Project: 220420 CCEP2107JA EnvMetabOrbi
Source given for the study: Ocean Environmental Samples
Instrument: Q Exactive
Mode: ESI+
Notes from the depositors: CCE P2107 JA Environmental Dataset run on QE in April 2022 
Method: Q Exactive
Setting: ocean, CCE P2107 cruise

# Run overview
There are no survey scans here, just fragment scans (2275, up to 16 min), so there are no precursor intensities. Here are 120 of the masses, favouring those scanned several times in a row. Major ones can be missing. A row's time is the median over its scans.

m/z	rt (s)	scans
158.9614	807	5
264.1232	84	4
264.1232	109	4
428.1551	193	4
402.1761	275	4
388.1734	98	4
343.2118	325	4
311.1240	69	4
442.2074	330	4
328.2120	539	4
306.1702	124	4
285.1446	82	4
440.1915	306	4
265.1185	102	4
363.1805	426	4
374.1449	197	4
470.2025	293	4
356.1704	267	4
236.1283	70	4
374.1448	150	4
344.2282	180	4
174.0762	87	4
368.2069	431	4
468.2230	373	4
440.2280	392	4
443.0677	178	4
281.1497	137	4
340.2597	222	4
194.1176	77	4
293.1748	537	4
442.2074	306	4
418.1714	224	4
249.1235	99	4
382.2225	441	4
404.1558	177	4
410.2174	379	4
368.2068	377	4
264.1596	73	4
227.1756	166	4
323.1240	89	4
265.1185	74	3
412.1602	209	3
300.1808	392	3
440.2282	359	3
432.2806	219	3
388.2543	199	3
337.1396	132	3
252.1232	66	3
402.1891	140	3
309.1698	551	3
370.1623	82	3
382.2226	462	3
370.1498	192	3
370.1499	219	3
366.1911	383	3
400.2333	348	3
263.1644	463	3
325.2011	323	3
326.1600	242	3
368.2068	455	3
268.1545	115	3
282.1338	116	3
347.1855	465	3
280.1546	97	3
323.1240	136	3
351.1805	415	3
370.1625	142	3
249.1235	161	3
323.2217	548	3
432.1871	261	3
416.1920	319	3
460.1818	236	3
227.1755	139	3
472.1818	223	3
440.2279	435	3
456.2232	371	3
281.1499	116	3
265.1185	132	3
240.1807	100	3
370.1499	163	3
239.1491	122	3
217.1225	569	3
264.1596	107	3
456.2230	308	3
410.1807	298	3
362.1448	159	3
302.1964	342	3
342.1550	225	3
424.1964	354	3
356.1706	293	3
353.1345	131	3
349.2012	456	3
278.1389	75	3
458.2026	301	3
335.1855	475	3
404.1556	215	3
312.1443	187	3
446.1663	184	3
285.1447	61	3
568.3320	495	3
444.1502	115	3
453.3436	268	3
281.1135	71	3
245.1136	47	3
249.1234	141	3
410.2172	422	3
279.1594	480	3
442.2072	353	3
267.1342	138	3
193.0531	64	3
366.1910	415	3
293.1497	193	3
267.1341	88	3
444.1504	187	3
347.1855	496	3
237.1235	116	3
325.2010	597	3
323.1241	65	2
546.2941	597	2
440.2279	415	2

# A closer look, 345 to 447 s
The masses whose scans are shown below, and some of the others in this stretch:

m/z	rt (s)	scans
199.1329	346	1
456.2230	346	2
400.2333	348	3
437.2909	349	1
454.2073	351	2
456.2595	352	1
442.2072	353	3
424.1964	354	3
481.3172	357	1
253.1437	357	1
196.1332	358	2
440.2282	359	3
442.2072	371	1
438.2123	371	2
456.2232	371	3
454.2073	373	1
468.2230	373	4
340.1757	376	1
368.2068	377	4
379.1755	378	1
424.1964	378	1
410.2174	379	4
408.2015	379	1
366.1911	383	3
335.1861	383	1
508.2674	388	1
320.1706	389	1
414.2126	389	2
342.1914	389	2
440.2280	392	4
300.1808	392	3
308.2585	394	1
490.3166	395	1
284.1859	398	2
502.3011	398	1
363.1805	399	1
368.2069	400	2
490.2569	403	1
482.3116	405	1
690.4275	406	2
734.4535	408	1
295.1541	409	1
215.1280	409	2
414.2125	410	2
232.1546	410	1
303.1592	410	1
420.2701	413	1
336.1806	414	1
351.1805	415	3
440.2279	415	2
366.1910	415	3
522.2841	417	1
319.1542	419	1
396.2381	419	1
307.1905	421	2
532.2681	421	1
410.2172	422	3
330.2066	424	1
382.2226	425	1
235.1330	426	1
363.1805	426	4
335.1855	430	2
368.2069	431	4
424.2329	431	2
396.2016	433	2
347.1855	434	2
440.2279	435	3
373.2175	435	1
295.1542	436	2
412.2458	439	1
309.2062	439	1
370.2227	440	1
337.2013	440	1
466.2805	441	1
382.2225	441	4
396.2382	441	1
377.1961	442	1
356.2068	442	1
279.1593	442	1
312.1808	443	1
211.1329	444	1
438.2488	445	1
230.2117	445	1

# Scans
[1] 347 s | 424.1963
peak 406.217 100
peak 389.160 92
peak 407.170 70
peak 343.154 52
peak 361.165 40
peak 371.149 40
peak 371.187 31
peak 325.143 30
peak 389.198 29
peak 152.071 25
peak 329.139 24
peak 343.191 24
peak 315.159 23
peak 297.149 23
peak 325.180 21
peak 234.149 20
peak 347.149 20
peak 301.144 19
The ion is C21H30NO8+.
Peak assignments: 407.170 C21H27O8+; 389.160 C21H25O7+; 371.149 C21H23O6+; 361.165 C20H25O6+; 347.149 C19H23O6+; 343.154 C20H23O5+; 329.139 C19H21O5+; 325.143 C20H21O4+; 315.159 C19H23O4+; 301.144 C18H21O4+; 297.149 C19H21O3+; 234.149 C14H20NO2+; 152.071 C8H10NO2+

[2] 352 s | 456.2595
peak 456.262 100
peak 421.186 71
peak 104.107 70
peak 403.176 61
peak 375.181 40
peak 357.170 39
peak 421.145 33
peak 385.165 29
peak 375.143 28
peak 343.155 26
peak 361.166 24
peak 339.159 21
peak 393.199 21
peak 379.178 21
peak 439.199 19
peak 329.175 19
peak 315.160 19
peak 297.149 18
Ion formula probably C23H38NO8+. The call may need more than this one scan.

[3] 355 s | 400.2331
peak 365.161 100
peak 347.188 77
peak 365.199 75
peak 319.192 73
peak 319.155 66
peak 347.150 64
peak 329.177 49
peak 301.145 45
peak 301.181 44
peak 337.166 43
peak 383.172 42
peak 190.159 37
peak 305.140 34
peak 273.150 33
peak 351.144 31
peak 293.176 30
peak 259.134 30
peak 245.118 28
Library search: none. Formula: undetermined.

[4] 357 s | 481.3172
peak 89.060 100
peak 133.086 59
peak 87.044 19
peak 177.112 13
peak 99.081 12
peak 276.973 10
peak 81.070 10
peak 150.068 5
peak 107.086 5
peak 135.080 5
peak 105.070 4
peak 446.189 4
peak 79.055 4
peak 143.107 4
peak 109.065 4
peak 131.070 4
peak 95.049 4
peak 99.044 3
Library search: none. Formula candidates: C27H45O7+, score 0.31. Fragments with one fitting formula: 133.086 C6H13O3+, 99.081 C6H11O+, 89.060 C4H9O2+, 87.044 C4H7O2+, 81.070 C6H9+. Possible markers: 133.086 (polyethylene glycol unit), 89.060 (polyethylene glycol unit).

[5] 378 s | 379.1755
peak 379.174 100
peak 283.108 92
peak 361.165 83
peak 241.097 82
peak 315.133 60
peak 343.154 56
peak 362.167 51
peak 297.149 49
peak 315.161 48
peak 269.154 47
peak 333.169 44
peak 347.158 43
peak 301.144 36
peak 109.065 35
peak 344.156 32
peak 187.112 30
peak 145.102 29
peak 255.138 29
C20H27O7+; most likely C20H26O7 as [M+H]+. No structure assigned.
Peak assignments: 379.174 C20H27O7+ precursor; 361.165 C20H25O6+; 343.154 C20H23O5+; 333.169 C19H25O5+; 301.144 C18H21O4+; 297.149 C19H21O3+; 269.154 C18H21O2+; 255.138 C17H19O2+; 187.112 C13H15O+; 145.102 C11H13+; 109.065 C7H9O+

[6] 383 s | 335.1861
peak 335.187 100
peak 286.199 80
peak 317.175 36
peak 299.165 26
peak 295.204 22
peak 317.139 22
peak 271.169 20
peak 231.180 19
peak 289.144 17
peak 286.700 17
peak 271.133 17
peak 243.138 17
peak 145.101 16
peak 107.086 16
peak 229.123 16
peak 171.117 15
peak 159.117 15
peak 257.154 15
Ion formula probably C19H27O5+.
Peak assignments: 335.187 C19H27O5+ precursor; 317.175 C19H25O4+; 299.165 C19H23O3+; 289.144 C17H21O4+; 271.169 C18H23O2+; 271.133 C17H19O3+; 257.154 C17H21O2+; 243.138 C16H19O2+; 229.123 C15H17O2+; 171.117 C13H15+; 159.117 C12H15+; 145.101 C11H13+; 107.086 C8H11+

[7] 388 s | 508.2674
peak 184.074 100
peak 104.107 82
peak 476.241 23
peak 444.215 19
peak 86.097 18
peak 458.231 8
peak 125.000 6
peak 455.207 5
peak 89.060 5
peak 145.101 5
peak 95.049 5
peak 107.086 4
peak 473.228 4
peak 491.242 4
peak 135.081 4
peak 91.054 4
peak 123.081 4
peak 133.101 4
Ion formula probably C23H43NO9P+.
Peak assignments: 476.241 C22H39NO8P+; 458.231 C22H37NO7P+; 444.215 C21H35NO7P+; 184.074 C5H15NO4P+; 145.101 C11H13+; 125.000 C2H6O4P+; 107.086 C8H11+; 104.107 C5H14NO+; 95.049 C6H7O+; 89.060 C4H9O2+; 86.097 C5H12N+

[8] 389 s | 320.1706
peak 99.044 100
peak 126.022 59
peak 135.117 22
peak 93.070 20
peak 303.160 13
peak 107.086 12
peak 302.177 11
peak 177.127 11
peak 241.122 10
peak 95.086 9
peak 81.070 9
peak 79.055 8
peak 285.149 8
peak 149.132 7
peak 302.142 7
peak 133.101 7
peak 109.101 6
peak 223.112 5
Ion formula probably C15H22N5O3+. The call may need more than this one scan.
Peak assignments: 177.127 C12H17O+; 149.132 C11H17+; 135.117 C10H15+; 133.101 C10H13+; 109.101 C8H13+; 107.086 C8H11+; 99.044 C5H7O2+; 95.086 C7H11+; 93.070 C7H9+; 81.070 C6H9+; 79.055 C6H7+

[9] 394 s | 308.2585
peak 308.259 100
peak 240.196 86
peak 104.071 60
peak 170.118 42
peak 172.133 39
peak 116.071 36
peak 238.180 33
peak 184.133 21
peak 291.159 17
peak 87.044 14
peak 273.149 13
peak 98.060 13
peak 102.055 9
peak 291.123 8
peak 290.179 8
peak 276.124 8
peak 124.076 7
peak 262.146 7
Ion formula probably C19H34NO2+.
Peak assignments: 308.259 C19H34NO2+ precursor; 240.196 C14H26NO2+; 238.180 C14H24NO2+; 184.133 C10H18NO2+; 172.133 C9H18NO2+; 170.118 C9H16NO2+; 124.076 C7H10NO+; 116.071 C5H10NO2+; 104.071 C4H10NO2+; 102.055 C4H8NO2+; 98.060 C5H8NO+; 87.044 C4H7O2+

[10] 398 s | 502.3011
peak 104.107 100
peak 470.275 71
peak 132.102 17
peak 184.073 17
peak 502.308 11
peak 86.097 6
C25H44NO9+; most likely C25H43NO9 as [M+H]+. No structure assigned.
Peak assignments: 470.275 C24H40NO8+; 132.102 C6H14NO2+; 104.107 C5H14NO+; 86.097 C5H12N+

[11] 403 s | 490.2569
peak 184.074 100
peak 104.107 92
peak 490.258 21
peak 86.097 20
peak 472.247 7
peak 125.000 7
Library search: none. Formula candidates: C23H41NO8P+, score 0.82. Top candidate: [M+H]+ of C23H40NO8P. If C23H41NO8P+: fragments: 472.247 C23H39NO7P+, 184.074 C5H15NO4P+, 125.000 C2H6O4P+, 104.107 C5H14NO+, 86.097 C5H12N+.

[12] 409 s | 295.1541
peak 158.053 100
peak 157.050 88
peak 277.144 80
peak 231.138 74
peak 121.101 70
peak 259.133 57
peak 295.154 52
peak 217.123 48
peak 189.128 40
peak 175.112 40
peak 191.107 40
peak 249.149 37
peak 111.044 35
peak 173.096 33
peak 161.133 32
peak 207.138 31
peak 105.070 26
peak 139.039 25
C16H23O5+; most likely C16H22O5 as [M+H]+. No structure assigned.
Peak assignments: 295.154 C16H23O5+ precursor; 277.144 C16H21O4+; 259.133 C16H19O3+; 249.149 C15H21O3+; 231.138 C15H19O2+; 217.123 C14H17O2+; 207.138 C13H19O2+; 191.107 C12H15O2+; 189.128 C13H17O+; 175.112 C12H15O+; 173.096 C12H13O+; 161.133 C12H17+; 157.050 C7H9O4+; 139.039 C7H7O3+; 121.101 C9H13+; 111.044 C6H7O2+; 105.070 C8H9+

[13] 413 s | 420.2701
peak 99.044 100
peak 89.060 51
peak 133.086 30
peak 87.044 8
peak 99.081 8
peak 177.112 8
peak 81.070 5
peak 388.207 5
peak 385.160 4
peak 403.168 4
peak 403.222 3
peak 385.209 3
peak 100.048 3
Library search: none. Formula: undetermined. Fragments with one fitting formula: 133.086 C6H13O3+, 99.081 C6H11O+, 99.044 C5H7O2+, 89.060 C4H9O2+, 87.044 C4H7O2+, 81.070 C6H9+. Possible markers: 133.086 (polyethylene glycol unit), 89.060 (polyethylene glycol unit).

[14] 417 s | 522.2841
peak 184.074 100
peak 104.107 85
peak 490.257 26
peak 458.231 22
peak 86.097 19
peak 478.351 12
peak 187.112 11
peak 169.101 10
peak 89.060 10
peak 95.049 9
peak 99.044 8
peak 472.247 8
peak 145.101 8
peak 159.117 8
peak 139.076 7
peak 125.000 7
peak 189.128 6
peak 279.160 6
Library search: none. Formula candidates: C24H45NO9P+, score 0.08. Mass differences fit CH4O to 490.257. Fragments with one fitting formula: 169.101 C13H13+, 159.117 C12H15+, 145.101 C11H13+, 139.076 C8H11O2+, 104.107 C5H14NO+, 99.044 C5H7O2+, 95.049 C6H7O+, 89.060 C4H9O2+, 86.097 C5H12N+. Possible markers: 104.107 (choline).

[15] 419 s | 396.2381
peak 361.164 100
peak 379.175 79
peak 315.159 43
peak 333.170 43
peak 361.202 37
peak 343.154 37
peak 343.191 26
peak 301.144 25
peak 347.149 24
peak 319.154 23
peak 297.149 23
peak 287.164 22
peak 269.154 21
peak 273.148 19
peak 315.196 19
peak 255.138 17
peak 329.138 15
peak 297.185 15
C21H34NO6+; most likely C21H30O6 as [M+NH4]+. No structure assigned.
Peak assignments: 361.202 C21H29O5+; 343.191 C21H27O4+; 333.170 C19H25O5+; 319.154 C18H23O5+; 315.196 C20H27O3+; 315.159 C19H23O4+; 301.144 C18H21O4+; 297.185 C20H25O2+; 297.149 C19H21O3+; 287.164 C18H23O3+; 269.154 C18H21O2+

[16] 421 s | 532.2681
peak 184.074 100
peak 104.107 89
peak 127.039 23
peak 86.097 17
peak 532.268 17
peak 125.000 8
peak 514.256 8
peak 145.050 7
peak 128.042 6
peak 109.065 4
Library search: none. Formula candidates: C25H43NO9P+, score 0.82. Top candidate: [M+H]+ of C25H42NO9P. If C25H43NO9P+: peaks explained: 514.256 C25H41NO8P+, 184.074 C5H15NO4P+, 145.050 C6H9O4+, 127.039 C6H7O3+, 125.000 C2H6O4P+, 104.107 C5H14NO+, 86.097 C5H12N+.

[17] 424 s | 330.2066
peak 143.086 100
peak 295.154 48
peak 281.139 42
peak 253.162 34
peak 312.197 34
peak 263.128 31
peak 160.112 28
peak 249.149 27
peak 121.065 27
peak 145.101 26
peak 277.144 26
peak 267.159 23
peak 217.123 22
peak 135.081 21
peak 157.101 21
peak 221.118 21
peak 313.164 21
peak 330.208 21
Ion formula probably C20H28NO3+.
Peak assignments: 330.208 C20H28NO3+ precursor; 312.197 C20H26NO2+; 249.149 C15H21O3+; 221.118 C13H17O3+; 217.123 C14H17O2+; 160.112 C11H14N+; 157.101 C12H13+; 145.101 C11H13+; 143.086 C11H11+; 135.081 C9H11O+; 121.065 C8H9O+

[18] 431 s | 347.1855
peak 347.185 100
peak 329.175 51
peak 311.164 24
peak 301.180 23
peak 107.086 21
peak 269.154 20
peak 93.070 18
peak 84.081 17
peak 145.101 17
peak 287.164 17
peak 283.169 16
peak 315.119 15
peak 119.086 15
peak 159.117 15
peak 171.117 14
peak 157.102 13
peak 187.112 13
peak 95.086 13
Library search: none. Formula: undetermined. Mass differences fit H2O to 329.175, 2 H2O to 311.164, CH2O2 to 301.180, C2H4O2 to 287.164. Fragments with one fitting formula: 171.117 C13H15+, 159.117 C12H15+, 157.102 C12H13+, 145.101 C11H13+, 119.086 C9H11+, 107.086 C8H11+, 95.086 C7H11+, 93.070 C7H9+, 84.081 C5H10N+. Possible markers: 84.081 (lysine or pipecolate immonium).

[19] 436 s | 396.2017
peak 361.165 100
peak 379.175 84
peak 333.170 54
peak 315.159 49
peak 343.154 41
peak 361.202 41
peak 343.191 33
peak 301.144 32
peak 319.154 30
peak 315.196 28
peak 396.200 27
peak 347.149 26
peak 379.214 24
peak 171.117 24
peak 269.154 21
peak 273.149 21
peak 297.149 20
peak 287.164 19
C20H30NO7+; most likely C20H26O7 as [M+NH4]+. No structure assigned. A better scan would help confirm this.
Peak assignments: 396.200 C20H30NO7+ precursor; 379.175 C20H27O7+; 361.165 C20H25O6+; 347.149 C19H23O6+; 343.154 C20H23O5+; 333.170 C19H25O5+; 319.154 C18H23O5+; 315.159 C19H23O4+; 301.144 C18H21O4+; 297.149 C19H21O3+; 287.164 C18H23O3+; 273.149 C17H21O3+; 269.154 C18H21O2+; 171.117 C13H15+

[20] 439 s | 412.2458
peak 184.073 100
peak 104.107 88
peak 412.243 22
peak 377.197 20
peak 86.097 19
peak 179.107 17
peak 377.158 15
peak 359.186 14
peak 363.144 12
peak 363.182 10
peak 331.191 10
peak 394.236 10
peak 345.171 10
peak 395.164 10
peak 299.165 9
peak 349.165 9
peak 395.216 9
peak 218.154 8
LPC 10:0, C18H38NO7P, [M+H]+; lysophosphatidylcholine by its class-specific fragments. Branching and the place of the chain on the backbone are not determined.
Peak assignments: 412.243 C18H39NO7P+ precursor; 394.236 C18H37NO6P+; 218.154 C14H20NO+; 184.073 C5H15NO4P+; 179.107 C11H15O2+; 104.107 C5H14NO+; 86.097 C5H12N+

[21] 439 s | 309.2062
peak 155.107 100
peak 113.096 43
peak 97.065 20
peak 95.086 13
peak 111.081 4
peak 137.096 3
The ion is C18H29O4+.
Peak assignments: 155.107 C9H15O2+; 113.096 C7H13O+; 111.081 C7H11O+; 97.065 C6H9O+; 95.086 C7H11+

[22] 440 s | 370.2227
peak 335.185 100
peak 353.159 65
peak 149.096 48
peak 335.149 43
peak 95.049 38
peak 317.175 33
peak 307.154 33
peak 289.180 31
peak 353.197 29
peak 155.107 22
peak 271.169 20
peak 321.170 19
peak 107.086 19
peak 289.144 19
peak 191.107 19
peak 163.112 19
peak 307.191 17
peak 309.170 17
C19H32NO6+; most likely C19H28O6 as [M+NH4]+. No structure assigned.
Peak assignments: 353.197 C19H29O6+; 335.185 C19H27O5+; 321.170 C18H25O5+; 317.175 C19H25O4+; 309.170 C17H25O5+; 307.191 C18H27O4+; 307.154 C17H23O5+; 289.180 C18H25O3+; 289.144 C17H21O4+; 271.169 C18H23O2+; 191.107 C12H15O2+; 163.112 C11H15O+; 155.107 C9H15O2+; 149.096 C10H13O+; 107.086 C8H11+; 95.049 C6H7O+

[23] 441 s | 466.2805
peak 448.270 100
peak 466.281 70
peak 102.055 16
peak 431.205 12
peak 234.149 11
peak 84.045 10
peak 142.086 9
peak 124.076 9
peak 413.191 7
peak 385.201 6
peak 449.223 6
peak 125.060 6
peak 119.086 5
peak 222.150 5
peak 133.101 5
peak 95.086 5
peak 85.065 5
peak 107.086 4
The ion is C25H40NO7+.
Peak assignments: 466.281 C25H40NO7+ precursor; 448.270 C25H38NO6+; 385.201 C23H29O5+; 234.149 C14H20NO2+; 222.150 C13H20NO2+; 142.086 C7H12NO2+; 133.101 C10H13+; 125.060 C7H9O2+; 124.076 C7H10NO+; 119.086 C9H11+; 107.086 C8H11+; 102.055 C4H8NO2+; 95.086 C7H11+; 85.065 C5H9O+; 84.045 C4H6NO+

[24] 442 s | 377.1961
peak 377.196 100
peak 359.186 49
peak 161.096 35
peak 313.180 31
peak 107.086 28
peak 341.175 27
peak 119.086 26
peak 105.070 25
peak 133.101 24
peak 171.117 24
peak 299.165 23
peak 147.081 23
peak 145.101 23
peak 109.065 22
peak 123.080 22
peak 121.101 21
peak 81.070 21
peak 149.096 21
The ion is C21H29O6+.
Peak assignments: 377.196 C21H29O6+ precursor; 359.186 C21H27O5+; 341.175 C21H25O4+; 313.180 C20H25O3+; 299.165 C19H23O3+; 171.117 C13H15+; 161.096 C11H13O+; 149.096 C10H13O+; 147.081 C10H11O+; 145.101 C11H13+; 133.101 C10H13+; 123.080 C8H11O+; 121.101 C9H13+; 119.086 C9H11+; 109.065 C7H9O+; 107.086 C8H11+; 105.070 C8H9+; 81.070 C6H9+

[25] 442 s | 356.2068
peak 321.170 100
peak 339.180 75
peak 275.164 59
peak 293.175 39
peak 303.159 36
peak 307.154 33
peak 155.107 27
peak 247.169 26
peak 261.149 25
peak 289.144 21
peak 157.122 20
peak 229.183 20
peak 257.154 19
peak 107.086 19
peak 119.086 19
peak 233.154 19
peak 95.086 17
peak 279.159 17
The ion is C18H30NO6+.
Peak assignments: 339.180 C18H27O6+; 321.170 C18H25O5+; 307.154 C17H23O5+; 303.159 C18H23O4+; 293.175 C17H25O4+; 289.144 C17H21O4+; 279.159 C16H23O4+; 275.164 C17H23O3+; 261.149 C16H21O3+; 257.154 C17H21O2+; 247.169 C16H23O2+; 233.154 C15H21O2+; 229.183 C16H23N+•; 157.122 C9H17O2+; 155.107 C9H15O2+; 119.086 C9H11+; 107.086 C8H11+; 95.086 C7H11+

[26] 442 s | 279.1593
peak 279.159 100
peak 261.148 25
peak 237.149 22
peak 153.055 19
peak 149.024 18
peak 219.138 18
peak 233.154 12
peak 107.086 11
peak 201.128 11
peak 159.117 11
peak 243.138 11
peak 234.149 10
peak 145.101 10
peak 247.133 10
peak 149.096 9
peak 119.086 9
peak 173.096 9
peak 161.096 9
The ion is C16H23O4+.
Peak assignments: 279.159 C16H23O4+ precursor; 261.148 C16H21O3+; 247.133 C15H19O3+; 243.138 C16H19O2+; 237.149 C14H21O3+; 233.154 C15H21O2+; 219.138 C14H19O2+; 201.128 C14H17O+; 173.096 C12H13O+; 161.096 C11H13O+; 159.117 C12H15+; 153.055 C8H9O3+; 149.096 C10H13O+; 149.024 C8H5O3+; 145.101 C11H13+; 119.086 C9H11+; 107.086 C8H11+

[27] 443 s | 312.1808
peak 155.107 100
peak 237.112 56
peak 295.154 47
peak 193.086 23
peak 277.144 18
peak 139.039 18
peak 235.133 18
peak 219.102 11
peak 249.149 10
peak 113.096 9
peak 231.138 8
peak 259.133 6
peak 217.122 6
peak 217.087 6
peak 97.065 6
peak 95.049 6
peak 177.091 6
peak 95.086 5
C16H26NO5+; most likely C16H22O5 as [M+NH4]+. No structure assigned.
Peak assignments: 295.154 C16H23O5+; 277.144 C16H21O4+; 259.133 C16H19O3+; 249.149 C15H21O3+; 237.112 C13H17O4+; 235.133 C14H19O3+; 231.138 C15H19O2+; 219.102 C13H15O3+; 217.122 C14H17O2+; 217.087 C13H13O3+; 193.086 C11H13O3+; 177.091 C11H13O2+; 155.107 C9H15O2+; 139.039 C7H7O3+; 113.096 C7H13O+; 97.065 C6H9O+; 95.086 C7H11+; 95.049 C6H7O+

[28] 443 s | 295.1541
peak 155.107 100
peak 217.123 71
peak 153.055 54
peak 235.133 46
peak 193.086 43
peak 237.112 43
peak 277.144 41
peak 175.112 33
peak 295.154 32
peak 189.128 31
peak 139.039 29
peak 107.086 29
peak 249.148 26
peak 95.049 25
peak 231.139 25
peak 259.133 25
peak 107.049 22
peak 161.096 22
The ion is C16H23O5+.
Peak assignments: 295.154 C16H23O5+ precursor; 277.144 C16H21O4+; 259.133 C16H19O3+; 249.148 C15H21O3+; 237.112 C13H17O4+; 235.133 C14H19O3+; 231.139 C15H19O2+; 217.123 C14H17O2+; 193.086 C11H13O3+; 189.128 C13H17O+; 175.112 C12H15O+; 161.096 C11H13O+; 155.107 C9H15O2+; 153.055 C8H9O3+; 139.039 C7H7O3+; 107.086 C8H11+; 107.049 C7H7O+; 95.049 C6H7O+

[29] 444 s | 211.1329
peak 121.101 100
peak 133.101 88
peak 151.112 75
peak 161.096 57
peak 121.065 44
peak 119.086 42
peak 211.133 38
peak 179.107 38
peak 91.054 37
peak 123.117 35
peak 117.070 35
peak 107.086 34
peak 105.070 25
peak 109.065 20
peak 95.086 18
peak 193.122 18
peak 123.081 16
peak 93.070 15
C12H19O3+; most likely C12H18O3 as [M+H]+. No structure assigned.
Peak assignments: 211.133 C12H19O3+ precursor; 193.122 C12H17O2+; 179.107 C11H15O2+; 161.096 C11H13O+; 151.112 C10H15O+; 133.101 C10H13+; 123.117 C9H15+; 123.081 C8H11O+; 121.101 C9H13+; 121.065 C8H9O+; 119.086 C9H11+; 117.070 C9H9+; 109.065 C7H9O+; 107.086 C8H11+; 105.070 C8H9+; 95.086 C7H11+; 93.070 C7H9+; 91.054 C7H7+

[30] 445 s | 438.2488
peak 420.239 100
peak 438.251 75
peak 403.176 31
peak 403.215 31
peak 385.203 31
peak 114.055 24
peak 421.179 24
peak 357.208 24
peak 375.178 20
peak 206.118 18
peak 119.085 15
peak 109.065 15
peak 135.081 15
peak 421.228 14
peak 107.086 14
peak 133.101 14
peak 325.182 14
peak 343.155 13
The ion is C23H36NO7+.
Peak assignments: 438.251 C23H36NO7+ precursor; 420.239 C23H34NO6+; 343.155 C20H23O5+; 206.118 C12H16NO2+; 135.081 C9H11O+; 133.101 C10H13+; 119.085 C9H11+; 109.065 C7H9O+; 107.086 C8H11+

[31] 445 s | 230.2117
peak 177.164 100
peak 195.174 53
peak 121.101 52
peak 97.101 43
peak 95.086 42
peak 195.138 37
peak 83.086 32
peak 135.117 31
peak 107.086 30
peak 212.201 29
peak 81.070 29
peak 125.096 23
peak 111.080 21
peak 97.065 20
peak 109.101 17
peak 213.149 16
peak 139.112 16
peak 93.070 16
The ion is C13H28NO2+.
Peak assignments: 212.201 C13H26NO+; 195.174 C13H23O+; 177.164 C13H21+; 135.117 C10H15+; 125.096 C8H13O+; 121.101 C9H13+; 111.080 C7H11O+; 109.101 C8H13+; 107.086 C8H11+; 97.101 C7H13+; 97.065 C6H9O+; 95.086 C7H11+; 93.070 C7H9+; 83.086 C6H11+; 81.070 C6H9+

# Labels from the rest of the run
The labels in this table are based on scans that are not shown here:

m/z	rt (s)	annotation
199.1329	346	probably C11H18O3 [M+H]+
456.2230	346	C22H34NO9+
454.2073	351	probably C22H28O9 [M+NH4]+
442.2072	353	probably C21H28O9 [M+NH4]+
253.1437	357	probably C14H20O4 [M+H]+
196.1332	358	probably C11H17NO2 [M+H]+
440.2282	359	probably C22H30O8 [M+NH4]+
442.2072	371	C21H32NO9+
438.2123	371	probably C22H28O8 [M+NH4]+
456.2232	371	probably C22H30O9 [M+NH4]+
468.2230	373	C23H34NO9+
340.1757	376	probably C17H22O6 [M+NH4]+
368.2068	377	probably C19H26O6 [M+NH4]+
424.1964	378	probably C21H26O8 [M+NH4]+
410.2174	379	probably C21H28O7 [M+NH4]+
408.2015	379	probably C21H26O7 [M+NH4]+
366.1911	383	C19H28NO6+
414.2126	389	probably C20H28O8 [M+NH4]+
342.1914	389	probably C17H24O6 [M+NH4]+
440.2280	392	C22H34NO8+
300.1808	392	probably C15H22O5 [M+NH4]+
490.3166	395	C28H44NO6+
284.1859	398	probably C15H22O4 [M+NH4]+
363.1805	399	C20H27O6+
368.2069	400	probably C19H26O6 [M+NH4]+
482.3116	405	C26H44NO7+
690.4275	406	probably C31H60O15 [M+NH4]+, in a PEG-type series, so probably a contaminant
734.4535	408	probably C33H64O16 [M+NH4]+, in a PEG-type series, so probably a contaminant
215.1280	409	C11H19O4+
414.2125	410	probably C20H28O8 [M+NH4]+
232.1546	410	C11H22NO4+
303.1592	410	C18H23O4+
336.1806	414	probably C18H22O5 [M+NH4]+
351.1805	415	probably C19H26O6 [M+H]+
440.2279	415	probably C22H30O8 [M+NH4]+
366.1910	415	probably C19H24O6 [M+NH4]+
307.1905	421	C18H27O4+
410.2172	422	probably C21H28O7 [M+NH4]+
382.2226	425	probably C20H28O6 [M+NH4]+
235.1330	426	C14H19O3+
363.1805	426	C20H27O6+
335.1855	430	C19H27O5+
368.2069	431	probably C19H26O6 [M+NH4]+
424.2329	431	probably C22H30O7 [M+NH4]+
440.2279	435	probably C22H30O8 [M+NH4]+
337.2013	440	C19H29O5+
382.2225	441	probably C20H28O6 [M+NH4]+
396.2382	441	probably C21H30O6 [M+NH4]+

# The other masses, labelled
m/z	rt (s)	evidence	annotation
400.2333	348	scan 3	unassigned
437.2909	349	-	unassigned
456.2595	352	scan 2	tentatively C23H38NO8+
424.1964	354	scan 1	C21H30NO8+
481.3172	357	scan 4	unassigned
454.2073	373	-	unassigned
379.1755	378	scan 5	probably C20H26O7 [M+H]+
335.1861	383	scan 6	tentatively C19H27O5+
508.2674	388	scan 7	tentatively C23H43NO9P+
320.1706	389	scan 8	tentatively C15H22N5O3+
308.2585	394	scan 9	tentatively C19H34NO2+
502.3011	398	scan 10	probably C25H43NO9 [M+H]+
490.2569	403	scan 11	unassigned
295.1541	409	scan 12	probably C16H22O5 [M+H]+
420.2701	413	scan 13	unassigned
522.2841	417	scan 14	unassigned
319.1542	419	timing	probably [M+H]+ of the molecule that gives 336.1806 (C18H22O5)
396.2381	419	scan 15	probably C21H30O6 [M+NH4]+
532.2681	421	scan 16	unassigned
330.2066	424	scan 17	tentatively C20H28NO3+
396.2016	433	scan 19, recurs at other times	probably C20H26O7 [M+NH4]+ (perhaps background, or a peak's tail)
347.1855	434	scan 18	unassigned
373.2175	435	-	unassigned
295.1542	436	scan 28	C16H23O5+
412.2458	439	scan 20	LPC 10:0, C18H38NO7P [M+H]+
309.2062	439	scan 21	C18H29O4+
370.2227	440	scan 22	probably C19H28O6 [M+NH4]+
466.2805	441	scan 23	C25H40NO7+
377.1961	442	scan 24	C21H29O6+
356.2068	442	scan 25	C18H30NO6+
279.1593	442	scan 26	C16H23O4+
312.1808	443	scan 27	probably C16H22O5 [M+NH4]+
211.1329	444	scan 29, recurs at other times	probably C12H18O3 [M+H]+ (perhaps background, or a peak's tail)
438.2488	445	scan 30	C23H36NO7+
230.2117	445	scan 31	C13H28NO2+

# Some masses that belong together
- At 414 s, 2 masses probably come from one molecule, C18H22O5: 336.1806 [M+NH4]+ and 319.1542 [M+H]+.